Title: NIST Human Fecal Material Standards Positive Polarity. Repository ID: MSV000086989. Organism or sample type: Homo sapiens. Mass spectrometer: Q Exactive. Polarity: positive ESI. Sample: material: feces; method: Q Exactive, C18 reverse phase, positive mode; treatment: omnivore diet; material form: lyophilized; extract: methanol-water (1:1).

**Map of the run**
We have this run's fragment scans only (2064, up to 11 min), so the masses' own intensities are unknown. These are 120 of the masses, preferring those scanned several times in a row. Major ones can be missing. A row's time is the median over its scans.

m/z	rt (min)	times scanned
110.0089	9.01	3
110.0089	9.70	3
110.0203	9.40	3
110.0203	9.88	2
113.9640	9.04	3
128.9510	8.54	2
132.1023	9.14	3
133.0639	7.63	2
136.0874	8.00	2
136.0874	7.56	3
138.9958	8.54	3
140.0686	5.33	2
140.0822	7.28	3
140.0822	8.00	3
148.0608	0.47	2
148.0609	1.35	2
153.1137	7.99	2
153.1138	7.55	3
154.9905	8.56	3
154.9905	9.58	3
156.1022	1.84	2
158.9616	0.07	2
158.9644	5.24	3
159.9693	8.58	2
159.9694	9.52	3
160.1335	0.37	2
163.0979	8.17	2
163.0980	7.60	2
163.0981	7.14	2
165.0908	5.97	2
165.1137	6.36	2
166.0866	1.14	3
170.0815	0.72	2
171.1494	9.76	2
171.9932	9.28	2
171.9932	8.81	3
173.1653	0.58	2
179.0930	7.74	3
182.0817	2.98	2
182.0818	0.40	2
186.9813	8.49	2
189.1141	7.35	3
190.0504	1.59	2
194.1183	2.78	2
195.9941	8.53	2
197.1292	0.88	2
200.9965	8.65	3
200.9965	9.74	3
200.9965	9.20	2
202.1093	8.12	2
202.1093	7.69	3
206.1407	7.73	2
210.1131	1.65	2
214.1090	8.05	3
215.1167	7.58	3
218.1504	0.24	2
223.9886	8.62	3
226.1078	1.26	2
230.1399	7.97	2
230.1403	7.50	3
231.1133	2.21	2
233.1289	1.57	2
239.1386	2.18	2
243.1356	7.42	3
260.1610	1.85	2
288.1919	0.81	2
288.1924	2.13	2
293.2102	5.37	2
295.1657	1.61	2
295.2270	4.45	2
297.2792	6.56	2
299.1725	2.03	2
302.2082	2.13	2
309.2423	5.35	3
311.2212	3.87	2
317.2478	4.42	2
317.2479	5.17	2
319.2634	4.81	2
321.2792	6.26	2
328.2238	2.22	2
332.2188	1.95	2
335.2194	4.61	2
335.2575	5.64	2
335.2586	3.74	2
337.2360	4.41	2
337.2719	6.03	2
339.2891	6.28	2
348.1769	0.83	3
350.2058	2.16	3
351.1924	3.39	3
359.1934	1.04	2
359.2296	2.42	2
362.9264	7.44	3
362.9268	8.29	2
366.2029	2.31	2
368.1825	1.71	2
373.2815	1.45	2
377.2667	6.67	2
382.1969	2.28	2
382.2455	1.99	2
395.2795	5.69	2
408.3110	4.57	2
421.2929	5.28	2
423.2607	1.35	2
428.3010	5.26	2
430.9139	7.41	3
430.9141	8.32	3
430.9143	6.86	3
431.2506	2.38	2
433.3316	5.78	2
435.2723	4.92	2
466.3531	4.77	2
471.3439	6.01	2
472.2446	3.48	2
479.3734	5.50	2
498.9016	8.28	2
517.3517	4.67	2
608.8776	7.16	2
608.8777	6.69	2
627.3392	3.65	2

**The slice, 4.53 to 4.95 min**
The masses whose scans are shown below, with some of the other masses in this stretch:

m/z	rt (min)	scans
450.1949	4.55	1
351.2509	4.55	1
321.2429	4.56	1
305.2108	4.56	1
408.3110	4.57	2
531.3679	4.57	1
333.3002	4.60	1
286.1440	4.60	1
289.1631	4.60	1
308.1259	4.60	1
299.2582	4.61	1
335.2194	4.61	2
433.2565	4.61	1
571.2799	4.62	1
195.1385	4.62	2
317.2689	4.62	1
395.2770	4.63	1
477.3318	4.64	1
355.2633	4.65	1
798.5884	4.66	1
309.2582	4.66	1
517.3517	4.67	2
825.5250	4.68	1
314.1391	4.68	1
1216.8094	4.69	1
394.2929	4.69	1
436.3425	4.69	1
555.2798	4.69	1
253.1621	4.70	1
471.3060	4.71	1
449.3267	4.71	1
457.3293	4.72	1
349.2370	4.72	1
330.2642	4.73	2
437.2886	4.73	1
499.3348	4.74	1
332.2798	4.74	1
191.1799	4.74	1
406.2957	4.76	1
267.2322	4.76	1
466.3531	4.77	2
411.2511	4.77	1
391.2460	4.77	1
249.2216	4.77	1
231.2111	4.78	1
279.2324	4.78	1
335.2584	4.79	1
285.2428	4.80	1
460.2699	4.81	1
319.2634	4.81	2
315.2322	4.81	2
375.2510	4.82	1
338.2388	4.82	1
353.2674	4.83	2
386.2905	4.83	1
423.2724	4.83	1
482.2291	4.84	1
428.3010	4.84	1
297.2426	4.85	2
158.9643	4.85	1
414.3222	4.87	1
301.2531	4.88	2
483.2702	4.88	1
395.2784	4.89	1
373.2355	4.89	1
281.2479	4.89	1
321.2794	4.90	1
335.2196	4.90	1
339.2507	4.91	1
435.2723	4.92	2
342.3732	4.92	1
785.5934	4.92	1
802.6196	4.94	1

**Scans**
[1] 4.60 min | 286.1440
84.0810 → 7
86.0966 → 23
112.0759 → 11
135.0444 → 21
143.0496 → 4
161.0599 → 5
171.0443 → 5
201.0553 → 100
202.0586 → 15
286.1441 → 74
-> Piperine, C17H19NO3, [M+H]+, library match (level 2). SMILES O=C(C=CC=Cc1ccc2c(c1)OCO2)N1CCCCC1.
Fragment ions:
- 286.1441 precursor
- 201.0553 C12H9O3+
- 171.0443 C11H7O2+
- 143.0496 C10H7O+
- 135.0444 C8H7O2+
- 112.0759 C6H10NO+
- 86.0966 C5H12N+
- 84.0810 C5H10N+ tetrahydropyridinium (piperidine type)

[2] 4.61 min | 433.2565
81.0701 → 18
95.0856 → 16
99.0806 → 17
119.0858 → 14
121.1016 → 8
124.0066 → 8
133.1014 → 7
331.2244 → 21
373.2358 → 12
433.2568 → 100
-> Best ion formula, uncertain: C23H38NaO6+. Estimated probability 0.65.
Fragment ions:
- 433.2568 precursor
- 373.2358 C21H34NaO4+
- 331.2244 C19H32NaO3+
- 133.1014 C10H13+
- 121.1016 C9H13+
- 119.0858 C9H11+
- 99.0806 C6H11O+
- 95.0856 C7H11+
- 81.0701 C6H9+

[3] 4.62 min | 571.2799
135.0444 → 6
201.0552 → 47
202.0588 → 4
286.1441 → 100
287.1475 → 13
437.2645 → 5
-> Comes out with scan 1, and together they fit one molecule, C17H19NO3, as [M+H]+ there and [2M+H]+ here. The ion is then C34H39N2O6+.
Fragment ions:
- 286.1441 C17H20NO3+
- 201.0552 C12H9O3+
- 135.0444 C8H7O2+

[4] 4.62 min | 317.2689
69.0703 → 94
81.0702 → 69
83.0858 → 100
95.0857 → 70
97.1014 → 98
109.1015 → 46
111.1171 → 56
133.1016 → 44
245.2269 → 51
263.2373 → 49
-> Likely 9,10-Dihydroxystearic acid, CCCCCCCCC(O)C(O)CCCCCCCC(=O)O or a close isomer (C18H36O4, [M+H]+). Estimated probability 0.83. Class: Fatty Acyls.
Fragment ions:
- 263.2373 C18H31O+
- 245.2269 C18H29+
- 133.1016 C10H13+
- 111.1171 C8H15+
- 109.1015 C8H13+
- 97.1014 C7H13+
- 95.0857 C7H11+
- 83.0858 C6H11+
- 81.0702 C6H9+
- 69.0703 C5H9+

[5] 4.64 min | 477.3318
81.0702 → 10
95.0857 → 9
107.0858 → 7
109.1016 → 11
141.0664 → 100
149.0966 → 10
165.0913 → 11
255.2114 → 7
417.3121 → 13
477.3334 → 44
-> Losses from the precursor: C2H4O2 to 417.3121. By mass alone: 149.0966 C10H13O+, 141.0664 C6H9N2O2+, 109.1016 C8H13+, 107.0858 C8H11+, 95.0857 C7H11+, 81.0702 C6H9+. Ranked ion formulas (unconfirmed): C27H45N2O5+, score 0.18. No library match.

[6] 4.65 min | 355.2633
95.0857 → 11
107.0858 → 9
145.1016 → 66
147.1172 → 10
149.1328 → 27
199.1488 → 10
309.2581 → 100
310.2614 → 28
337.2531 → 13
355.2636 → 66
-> Ion formula C24H35O2+; adduct and structure open. Possibly formed in the source. Estimated probability 1.00.
Fragment ions:
- 355.2636 precursor
- 337.2531 C24H33O+
- 309.2581 C23H33+
- 199.1488 C15H19+
- 149.1328 C11H17+
- 147.1172 C11H15+
- 145.1016 C11H13+
- 107.0858 C8H11+
- 95.0857 C7H11+

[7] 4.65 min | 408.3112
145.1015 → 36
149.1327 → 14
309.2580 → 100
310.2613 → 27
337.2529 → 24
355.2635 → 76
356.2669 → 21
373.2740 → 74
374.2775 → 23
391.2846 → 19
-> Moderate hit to 12-Ketolithocholic acid, CC(CCC(=O)O)C1CCC2C3CCC4CC(O)CCC4(C)C3CC(=O)C12C; C24H38O4 as [M+NH4]+. The formula is firmer than the structure. Class: Lipids and lipid-like molecules / Steroids and steroid derivatives.
Fragment ions:
- 391.2846 C24H39O4+
- 373.2740 C24H37O3+
- 355.2635 C24H35O2+
- 337.2529 C24H33O+
- 309.2580 C23H33+
- 149.1327 C11H17+
- 145.1015 C11H13+

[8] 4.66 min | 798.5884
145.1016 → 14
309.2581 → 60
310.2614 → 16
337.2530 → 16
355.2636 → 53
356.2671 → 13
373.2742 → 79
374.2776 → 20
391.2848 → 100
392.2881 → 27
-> Tentatively 12-Ketolithocholic acid, CC(CCC(=O)O)C1CCC2C3CCC4CC(O)CCC4(C)C3CC(=O)C12C (C24H38O4, [2M+NH4]+). Estimated probability 0.54. Class: Steroids and steroid derivatives. This ion alone may not settle the call.
Fragment ions:
- 391.2848 C24H39O4+
- 373.2742 C24H37O3+
- 355.2636 C24H35O2+
- 337.2530 C24H33O+
- 309.2581 C23H33+
- 145.1016 C11H13+

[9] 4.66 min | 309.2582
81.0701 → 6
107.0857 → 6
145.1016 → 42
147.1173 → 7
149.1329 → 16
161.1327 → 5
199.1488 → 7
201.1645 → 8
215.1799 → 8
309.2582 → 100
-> Best ion formula, uncertain: C23H33+. Possibly formed in the source. Estimated probability 0.88.
Fragment ions:
- 309.2582 precursor
- 215.1799 C16H23+
- 201.1645 C15H21+
- 199.1488 C15H19+
- 161.1327 C12H17+
- 149.1329 C11H17+
- 147.1173 C11H15+
- 145.1016 C11H13+
- 107.0857 C8H11+
- 81.0701 C6H9+

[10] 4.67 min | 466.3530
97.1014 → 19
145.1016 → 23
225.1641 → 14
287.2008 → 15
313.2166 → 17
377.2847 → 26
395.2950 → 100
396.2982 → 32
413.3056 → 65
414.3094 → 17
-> Likely formula C27H44O5 ([M+NH4]+, ion C27H48NO5+). Estimated probability 0.96. Class: Steroids and steroid derivatives.
Fragment ions:
- 413.3056 C27H41O3+
- 395.2950 C27H39O2+
- 377.2847 C27H37O+
- 225.1641 C17H21+
- 145.1016 C11H13+
- 97.1014 C7H13+
Ranked candidates for C27H44O5 [M+NH4]+:
- 3alpha,12alpha-Dihydroxy-7-oxo-5beta-cholestan-26-oic acid, CC(CCCC(C)C1CCC2C3C(=O)CC4CC(O)CCC4(C)C3CC(O)C12C)C(=O)O 0.15
- CC1(C)CCC(C(C)(O)C2CCC3(O)C4=CCC5CC(O)C(O)CC5(C)C4CCC23C)O1 0.04
- something else 0.81

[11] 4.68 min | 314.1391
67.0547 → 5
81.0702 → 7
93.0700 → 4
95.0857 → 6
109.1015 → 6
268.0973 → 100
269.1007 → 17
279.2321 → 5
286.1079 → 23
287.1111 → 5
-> Likely Coumarin 314, CCOC(=O)c1cc2cc3c4c(c2oc1=O)CCCN4CCC3 or a close isomer (C18H19NO4, [M+H]+). Estimated probability 0.89. Class: Coumarins and derivatives.
Fragment ions:
- 286.1079 C16H16NO4+
- 268.0973 C16H14NO3+
- 109.1015 C8H13+
- 95.0857 C7H11+
- 93.0700 C7H9+
- 81.0702 C6H9+
- 67.0547 C5H7+
Ranked candidates for C18H19NO4 [M+H]+:
- Coumarin 314, CCOC(=O)c1cc2cc3c4c(c2oc1=O)CCCN4CCC3 0.45
- something else 0.55

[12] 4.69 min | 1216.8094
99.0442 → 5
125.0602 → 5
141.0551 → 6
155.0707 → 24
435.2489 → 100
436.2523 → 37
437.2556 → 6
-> By mass alone: 155.0707 C8H11O3+, 141.0551 C7H9O3+, 125.0602 C7H9O2+, 99.0442 C5H7O2+. No confident formula. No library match.

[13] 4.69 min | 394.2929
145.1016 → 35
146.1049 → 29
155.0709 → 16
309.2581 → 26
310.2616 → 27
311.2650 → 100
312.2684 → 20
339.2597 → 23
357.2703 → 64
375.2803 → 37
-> By mass alone: 155.0709 C8H11O3+, 145.1016 C11H13+. No confident formula. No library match.

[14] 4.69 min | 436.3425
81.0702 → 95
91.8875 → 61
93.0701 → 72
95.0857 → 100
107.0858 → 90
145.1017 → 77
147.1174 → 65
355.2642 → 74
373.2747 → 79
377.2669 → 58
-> Likely formula C26H42O4 ([M+NH4]+, ion C26H46NO4+). Estimated probability 0.82.
Fragment ions:
- 373.2747 C24H37O3+
- 355.2642 C24H35O2+
- 147.1174 C11H15+
- 145.1017 C11H13+
- 107.0858 C8H11+
- 95.0857 C7H11+
- 93.0701 C7H9+
- 81.0702 C6H9+
Ranked candidates for C26H42O4 [M+NH4]+:
- Maxacalcitol, C=C1C(=CC=C2CCCC3(C)C2CCC3C(C)OCCC(C)(C)O)CC(O)CC1O 0.28
- CC=C1C(O)C2C(CCC3(C)C(C(C)CCC(=O)O)CCC23)C2(C)CCC(O)CC12 0.08
- CC(=O)OC1CCC2(C)C(CCC3C2CCC2(C)C(C(C)CCC(=O)O)CCC32)C1 0.03
- something else 0.61

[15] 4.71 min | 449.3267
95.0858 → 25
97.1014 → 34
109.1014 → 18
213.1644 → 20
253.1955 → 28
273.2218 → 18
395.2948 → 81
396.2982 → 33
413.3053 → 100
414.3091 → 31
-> Appears at about the same time as scan 10, and the two masses fit one molecule, C27H44O5, as [M+NH4]+ there and [M+H]+ here. That would make the ion C27H45O5+.
Fragment ions:
- 413.3053 C27H41O3+
- 395.2948 C27H39O2+
- 213.1644 C16H21+
- 109.1014 C8H13+
- 97.1014 C7H13+
- 95.0858 C7H11+

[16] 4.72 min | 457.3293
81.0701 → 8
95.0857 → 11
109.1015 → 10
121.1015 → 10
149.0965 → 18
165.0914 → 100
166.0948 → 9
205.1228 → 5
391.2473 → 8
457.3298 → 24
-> Likely formula C29H44O4 ([M+H]+, ion C29H45O4+). Estimated probability 0.75. Class: Prenol lipids.
Fragment ions:
- 457.3298 precursor
- 205.1228 C13H17O2+
- 165.0914 C10H13O2+
- 149.0965 C10H13O+
- 121.1015 C9H13+
- 109.1015 C8H13+
- 95.0857 C7H11+
- 81.0701 C6H9+
Ranked candidates for C29H44O4 [M+H]+:
- CC(=CCCC(C)=CCCC1(C)CCc2c(C)c(O)c(C)c(C)c2O1)CCC=C(CO)CO 0.15
- CC(=CCCC1(C)CCc2c(C)c(O)c(C)c(C)c2O1)CCC=C(C)CCCC(C)C(=O)O (in silico) 0.05
- something else 0.80

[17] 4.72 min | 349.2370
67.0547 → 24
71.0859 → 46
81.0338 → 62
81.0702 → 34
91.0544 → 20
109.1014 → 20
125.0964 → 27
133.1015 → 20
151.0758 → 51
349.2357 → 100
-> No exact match. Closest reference: FA 18:3;O2 ([M+H-H2O]+ 293.2111), shifted by +56.0262 (+C3H4O). 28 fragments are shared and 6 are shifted. Ion formula C21H33O4+. The link is tentative.
Fragment ions:
- 349.2357 precursor
- 151.0758 C9H11O2+
- 133.1015 C10H13+
- 125.0964 C8H13O+
- 109.1014 C8H13+
- 91.0544 C7H7+
- 81.0702 C6H9+
- 81.0338 C5H5O+
- 71.0859 C5H11+
- 67.0547 C5H7+

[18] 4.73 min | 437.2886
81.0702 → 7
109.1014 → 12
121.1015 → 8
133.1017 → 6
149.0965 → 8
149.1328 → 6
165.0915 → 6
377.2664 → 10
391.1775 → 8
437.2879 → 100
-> By mass alone: 149.1328 C11H17+, 149.0965 C10H13O+, 133.1017 C10H13+, 121.1015 C9H13+, 109.1014 C8H13+, 81.0702 C6H9+. No confident formula. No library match.

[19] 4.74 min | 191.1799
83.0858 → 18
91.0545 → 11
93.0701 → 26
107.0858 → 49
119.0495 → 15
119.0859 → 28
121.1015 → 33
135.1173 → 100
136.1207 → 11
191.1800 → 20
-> Ion formula C14H23+; adduct and structure open. Possibly formed in the source. Estimated probability 1.00.
Fragment ions:
- 191.1800 precursor
- 135.1173 C10H15+
- 121.1015 C9H13+
- 119.0859 C9H11+
- 107.0858 C8H11+
- 93.0701 C7H9+
- 91.0545 C7H7+
- 83.0858 C6H11+

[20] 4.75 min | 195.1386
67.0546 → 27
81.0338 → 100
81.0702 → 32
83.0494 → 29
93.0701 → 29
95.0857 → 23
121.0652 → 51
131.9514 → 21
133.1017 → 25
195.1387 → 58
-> Ion formula C12H19O2+; adduct and structure open. Estimated probability 1.00.
Fragment ions:
- 195.1387 precursor
- 133.1017 C10H13+
- 121.0652 C8H9O+
- 95.0857 C7H11+
- 93.0701 C7H9+
- 83.0494 C5H7O+
- 81.0702 C6H9+
- 81.0338 C5H5O+
- 67.0546 C5H7+

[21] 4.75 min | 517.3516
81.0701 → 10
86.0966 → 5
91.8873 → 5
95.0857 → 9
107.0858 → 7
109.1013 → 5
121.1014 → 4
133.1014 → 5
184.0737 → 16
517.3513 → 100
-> By mass alone: 133.1014 C10H13+, 121.1014 C9H13+, 109.1013 C8H13+, 107.0858 C8H11+, 95.0857 C7H11+, 86.0966 C5H12N+, 81.0701 C6H9+. No confident formula. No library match.

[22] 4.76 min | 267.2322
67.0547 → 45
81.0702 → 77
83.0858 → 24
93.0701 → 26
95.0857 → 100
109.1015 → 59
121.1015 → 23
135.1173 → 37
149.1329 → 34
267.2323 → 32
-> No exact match. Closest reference: FA 18:2;O ([M+H-H2O]+ 279.2319), shifted by -12.0000 (-C). 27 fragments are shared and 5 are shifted. That gives C17H31O2+. The scaffold is a hypothesis.
Fragment ions:
- 267.2323 precursor
- 149.1329 C11H17+
- 135.1173 C10H15+
- 121.1015 C9H13+
- 109.1015 C8H13+
- 95.0857 C7H11+
- 93.0701 C7H9+
- 83.0858 C6H11+
- 81.0702 C6H9+
- 67.0547 C5H7+

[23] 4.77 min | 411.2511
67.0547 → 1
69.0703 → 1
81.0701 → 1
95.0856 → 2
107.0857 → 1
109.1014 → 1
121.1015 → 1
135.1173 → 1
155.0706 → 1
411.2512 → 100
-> Likely formula C24H36O4 ([M+Na]+, ion C24H36NaO4+). This scan alone may not settle the call. Estimated probability 0.75.
Fragment ions:
- 411.2512 precursor
- 155.0706 C8H11O3+
- 135.1173 C10H15+
- 121.1015 C9H13+
- 109.1014 C8H13+
- 107.0857 C8H11+
- 95.0856 C7H11+
- 81.0701 C6H9+
- 69.0703 C5H9+
- 67.0547 C5H7+
Ranked candidates for C24H36O4 [M+Na]+:
- 3,12-Diketocholanic acid, CC(CCC(=O)O)C1CCC2C3CCC4CC(=O)CCC4(C)C3CC(=O)C12C 0.11
- something else 0.89

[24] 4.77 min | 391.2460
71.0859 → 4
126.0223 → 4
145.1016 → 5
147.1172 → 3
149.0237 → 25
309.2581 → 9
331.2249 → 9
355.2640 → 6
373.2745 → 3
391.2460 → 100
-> Likely formula C21H36O5 ([M+Na]+, ion C21H36NaO5+). Estimated probability 0.79.
Fragment ions:
- 391.2460 precursor
- 331.2249 C19H32NaO3+
- 149.0237 C8H5O3+
- 147.1172 C11H15+
- 145.1016 C11H13+
- 71.0859 C5H11+

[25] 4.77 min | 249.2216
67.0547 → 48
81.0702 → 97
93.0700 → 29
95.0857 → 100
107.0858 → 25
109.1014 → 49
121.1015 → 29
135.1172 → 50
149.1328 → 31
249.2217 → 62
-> Ion formula C17H29O+; adduct and structure open. Estimated probability 1.00.
Fragment ions:
- 249.2217 precursor
- 149.1328 C11H17+
- 135.1172 C10H15+
- 121.1015 C9H13+
- 109.1014 C8H13+
- 107.0858 C8H11+
- 95.0857 C7H11+
- 93.0700 C7H9+
- 81.0702 C6H9+
- 67.0547 C5H7+

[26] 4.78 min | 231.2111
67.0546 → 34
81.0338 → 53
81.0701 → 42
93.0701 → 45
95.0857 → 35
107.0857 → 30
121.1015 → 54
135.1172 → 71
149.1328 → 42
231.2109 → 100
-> Ion formula C17H27+; adduct and structure open. Estimated probability 1.00.
Fragment ions:
- 231.2109 precursor
- 149.1328 C11H17+
- 135.1172 C10H15+
- 121.1015 C9H13+
- 107.0857 C8H11+
- 95.0857 C7H11+
- 93.0701 C7H9+
- 81.0701 C6H9+
- 67.0546 C5H7+
Ranked candidates for C17H28O [M+H-H2O]+:
- OC1(C2CCC3CCCCC3C2)C2CCCCC21 0.11
- 8-(cyclohepten-1-yl)spiro[4.5]decan-8-ol, OC1(C2=CCCCCC2)CCC2(CCCC2)CC1 0.05
- di(cycloocten-1-yl)methanol, OC(C1=CCCCCCC1)C1=CCCCCCC1 0.04
- something else 0.80

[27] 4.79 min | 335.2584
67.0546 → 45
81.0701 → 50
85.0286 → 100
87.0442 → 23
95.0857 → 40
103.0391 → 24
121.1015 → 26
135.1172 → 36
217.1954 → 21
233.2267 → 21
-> Ion formula C21H35O3+; adduct and structure open. Estimated probability 1.00.
Fragment ions:
- 233.2267 C17H29+
- 217.1954 C16H25+
- 135.1172 C10H15+
- 121.1015 C9H13+
- 103.0391 C4H7O3+
- 95.0857 C7H11+
- 87.0442 C4H7O2+
- 85.0286 C4H5O2+
- 81.0701 C6H9+
- 67.0546 C5H7+

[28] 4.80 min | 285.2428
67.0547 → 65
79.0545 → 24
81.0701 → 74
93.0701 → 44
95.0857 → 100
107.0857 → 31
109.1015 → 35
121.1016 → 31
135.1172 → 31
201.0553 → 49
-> Ion formula C17H33O3+; adduct and structure open. Estimated probability 0.99.
Fragment ions:
- 135.1172 C10H15+
- 121.1016 C9H13+
- 109.1015 C8H13+
- 107.0857 C8H11+
- 95.0857 C7H11+
- 93.0701 C7H9+
- 81.0701 C6H9+
- 79.0545 C6H7+
- 67.0547 C5H7+

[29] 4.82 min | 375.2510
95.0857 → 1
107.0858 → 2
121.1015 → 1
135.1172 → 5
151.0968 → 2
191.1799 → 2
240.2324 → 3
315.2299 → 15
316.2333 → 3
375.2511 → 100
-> Likely formula C21H36O4 ([M+Na]+, ion C21H36NaO4+). Estimated probability 0.89.
Fragment ions:
- 375.2511 precursor
- 315.2299 C19H32NaO2+
- 191.1799 C14H23+
- 151.0968 C6H15O4+
- 135.1172 C10H15+
- 121.1015 C9H13+
- 107.0858 C8H11+
- 95.0857 C7H11+

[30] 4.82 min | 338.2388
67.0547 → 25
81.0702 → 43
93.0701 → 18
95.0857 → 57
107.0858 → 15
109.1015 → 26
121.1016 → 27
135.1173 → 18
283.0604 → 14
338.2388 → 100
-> By mass alone: 135.1173 C10H15+, 121.1016 C9H13+, 109.1015 C8H13+, 107.0858 C8H11+, 95.0857 C7H11+, 93.0701 C7H9+, 81.0702 C6H9+, 67.0547 C5H7+. No confident formula. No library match.

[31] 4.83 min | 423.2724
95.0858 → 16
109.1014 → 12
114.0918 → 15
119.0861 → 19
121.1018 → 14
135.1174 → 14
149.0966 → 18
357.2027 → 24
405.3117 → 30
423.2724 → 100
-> By mass alone: 149.0966 C10H13O+, 135.1174 C10H15+, 121.1018 C9H13+, 119.0861 C9H11+, 114.0918 C6H12NO+, 109.1014 C8H13+, 95.0858 C7H11+. No confident formula. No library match.

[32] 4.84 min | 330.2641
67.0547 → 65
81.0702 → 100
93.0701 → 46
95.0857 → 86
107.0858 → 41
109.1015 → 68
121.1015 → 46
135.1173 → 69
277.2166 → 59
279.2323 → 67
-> Ion formula C18H36NO4+; adduct and structure open. Estimated probability 1.00.
Fragment ions:
- 277.2166 C18H29O2+
- 135.1173 C10H15+
- 121.1015 C9H13+
- 109.1015 C8H13+
- 107.0858 C8H11+
- 95.0857 C7H11+
- 93.0701 C7H9+
- 81.0702 C6H9+
- 67.0547 C5H7+

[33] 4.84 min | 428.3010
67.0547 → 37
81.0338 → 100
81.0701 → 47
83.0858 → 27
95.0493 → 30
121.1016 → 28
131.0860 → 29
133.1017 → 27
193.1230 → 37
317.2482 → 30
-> Best ion formula, uncertain: C23H42NO6+. Estimated probability 0.78.
Fragment ions:
- 317.2482 C21H33O2+
- 193.1230 C12H17O2+
- 133.1017 C10H13+
- 131.0860 C10H11+
- 121.1016 C9H13+
- 95.0493 C6H7O+
- 83.0858 C6H11+
- 81.0701 C6H9+
- 81.0338 C5H5O+
- 67.0547 C5H7+

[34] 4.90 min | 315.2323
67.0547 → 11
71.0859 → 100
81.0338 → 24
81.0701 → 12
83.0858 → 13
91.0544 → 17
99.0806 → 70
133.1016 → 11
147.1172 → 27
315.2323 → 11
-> Ion formula C21H31O2+; adduct and structure open. Estimated probability 0.98.
Fragment ions:
- 315.2323 precursor
- 147.1172 C11H15+
- 133.1016 C10H13+
- 99.0806 C6H11O+
- 91.0544 C7H7+
- 83.0858 C6H11+
- 81.0701 C6H9+
- 81.0338 C5H5O+
- 71.0859 C5H11+
- 67.0547 C5H7+

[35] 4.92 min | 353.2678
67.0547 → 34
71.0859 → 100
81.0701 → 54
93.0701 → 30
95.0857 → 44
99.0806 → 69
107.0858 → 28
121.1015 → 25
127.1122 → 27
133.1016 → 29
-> Ion formula C21H37O4+; adduct and structure open. Estimated probability 1.00.
Fragment ions:
- 133.1016 C10H13+
- 127.1122 C8H15O+
- 121.1015 C9H13+
- 107.0858 C8H11+
- 99.0806 C6H11O+
- 95.0857 C7H11+
- 93.0701 C7H9+
- 81.0701 C6H9+
- 71.0859 C5H11+
- 67.0547 C5H7+

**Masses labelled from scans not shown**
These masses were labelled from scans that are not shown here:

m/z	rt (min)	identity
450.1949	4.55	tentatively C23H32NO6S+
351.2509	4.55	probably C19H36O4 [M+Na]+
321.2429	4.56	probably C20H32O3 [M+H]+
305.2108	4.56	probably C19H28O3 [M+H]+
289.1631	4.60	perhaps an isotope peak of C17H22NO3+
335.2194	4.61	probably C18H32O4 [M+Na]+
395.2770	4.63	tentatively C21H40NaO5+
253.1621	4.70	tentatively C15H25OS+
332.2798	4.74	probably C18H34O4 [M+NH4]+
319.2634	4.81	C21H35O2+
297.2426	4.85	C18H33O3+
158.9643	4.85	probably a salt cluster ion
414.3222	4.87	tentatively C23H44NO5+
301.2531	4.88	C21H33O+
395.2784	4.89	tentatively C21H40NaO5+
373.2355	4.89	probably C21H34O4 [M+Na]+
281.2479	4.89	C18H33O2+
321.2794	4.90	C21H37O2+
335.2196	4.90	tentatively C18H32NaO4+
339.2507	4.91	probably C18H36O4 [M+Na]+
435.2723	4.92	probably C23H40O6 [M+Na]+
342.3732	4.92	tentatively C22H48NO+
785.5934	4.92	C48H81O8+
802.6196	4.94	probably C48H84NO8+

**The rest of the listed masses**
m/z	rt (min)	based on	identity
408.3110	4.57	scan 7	tentatively 12-Ketolithocholic acid or an isomer, C24H38O4 [M+NH4]+
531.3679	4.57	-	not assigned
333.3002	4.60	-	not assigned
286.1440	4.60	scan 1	putatively Piperine, C17H19NO3 [M+H]+
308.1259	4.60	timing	probably [M+Na]+ of the molecule that gives 286.1440 (putatively Piperine)
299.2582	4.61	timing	probably [M+H-H2O]+ of the molecule that gives 317.2689 (likely 9,10-Dihydroxystearic acid or an isomer)
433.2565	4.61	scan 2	tentatively C23H38NaO6+
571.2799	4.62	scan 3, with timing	probably [2M+H]+ of the molecule that gives 286.1440 (putatively Piperine)
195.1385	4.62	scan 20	C12H19O2+
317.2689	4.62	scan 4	likely 9,10-Dihydroxystearic acid or an isomer, C18H36O4 [M+H]+
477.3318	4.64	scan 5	not assigned
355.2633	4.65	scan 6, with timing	probably [M+H-2H2O]+ of the molecule that gives 408.3110 (tentatively 12-Ketolithocholic acid or an isomer)
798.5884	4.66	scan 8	tentatively 12-Ketolithocholic acid, C24H38O4 [2M+NH4]+
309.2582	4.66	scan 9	tentatively C23H33+
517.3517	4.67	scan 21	not assigned
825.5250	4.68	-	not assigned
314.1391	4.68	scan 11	likely Coumarin 314 or an isomer, C18H19NO4 [M+H]+, usually a lab contaminant
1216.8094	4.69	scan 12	not assigned
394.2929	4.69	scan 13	not assigned
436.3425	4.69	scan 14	probably C26H42O4 [M+NH4]+
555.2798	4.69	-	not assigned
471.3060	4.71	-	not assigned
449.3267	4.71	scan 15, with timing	probably [M+H]+ of the molecule that gives 466.3531 (C27H44O5)
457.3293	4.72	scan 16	probably C29H44O4 [M+H]+
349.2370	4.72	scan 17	C21H33O4+
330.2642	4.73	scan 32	C18H36NO4+
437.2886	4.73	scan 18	not assigned
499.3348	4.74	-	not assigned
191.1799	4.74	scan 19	C14H23+
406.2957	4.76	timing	probably [M+NH4]+ of the molecule that gives 411.2511 (C24H36O4)
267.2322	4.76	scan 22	C17H31O2+
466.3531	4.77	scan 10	probably C27H44O5 [M+NH4]+
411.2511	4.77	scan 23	probably C24H36O4 [M+Na]+
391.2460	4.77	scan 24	probably C21H36O5 [M+Na]+
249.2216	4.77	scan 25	C17H29O+
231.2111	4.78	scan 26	C17H27+
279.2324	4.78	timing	probably [M+H-2H2O]+ of the molecule that gives 332.2798 (C18H34O4)
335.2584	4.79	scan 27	C21H35O3+
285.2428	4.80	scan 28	C17H33O3+
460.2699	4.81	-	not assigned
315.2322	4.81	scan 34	C21H31O2+
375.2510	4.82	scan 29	probably C21H36O4 [M+Na]+
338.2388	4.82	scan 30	not assigned
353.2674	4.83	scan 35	C21H37O4+
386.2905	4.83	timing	probably [M+NH4]+ of the molecule that gives 391.2460 (C21H36O5)
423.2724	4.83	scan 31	not assigned
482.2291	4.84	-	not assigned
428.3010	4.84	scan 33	tentatively C23H42NO6+
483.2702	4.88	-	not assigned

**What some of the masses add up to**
- At 4.57 min, 2 masses probably come from one molecule, tentatively 12-Ketolithocholic acid or an isomer (C24H38O4): 408.3110 [M+NH4]+ and 355.2633 [M+H-2H2O]+.
- At 4.60 min, 3 masses probably come from one molecule, putatively Piperine (C17H19NO3): 286.1440 [M+H]+, 308.1259 [M+Na]+ and 571.2799 [2M+H]+.
- At 4.62 min, 2 masses probably come from one molecule, likely 9,10-Dihydroxystearic acid or an isomer (C18H36O4): 317.2689 [M+H]+ and 299.2582 [M+H-H2O]+.
- At 4.74 min, 2 masses probably come from one molecule, C18H34O4: 332.2798 [M+NH4]+ and 279.2324 [M+H-2H2O]+.
- At 4.77 min, 2 masses probably come from one molecule, C27H44O5: 466.3531 [M+NH4]+ and 449.3267 [M+H]+.
- At 4.77 min, 2 masses probably come from one molecule, C24H36O4: 411.2511 [M+Na]+ and 406.2957 [M+NH4]+.
- At 4.77 min, 2 masses probably come from one molecule, C21H36O5: 391.2460 [M+Na]+ and 386.2905 [M+NH4]+.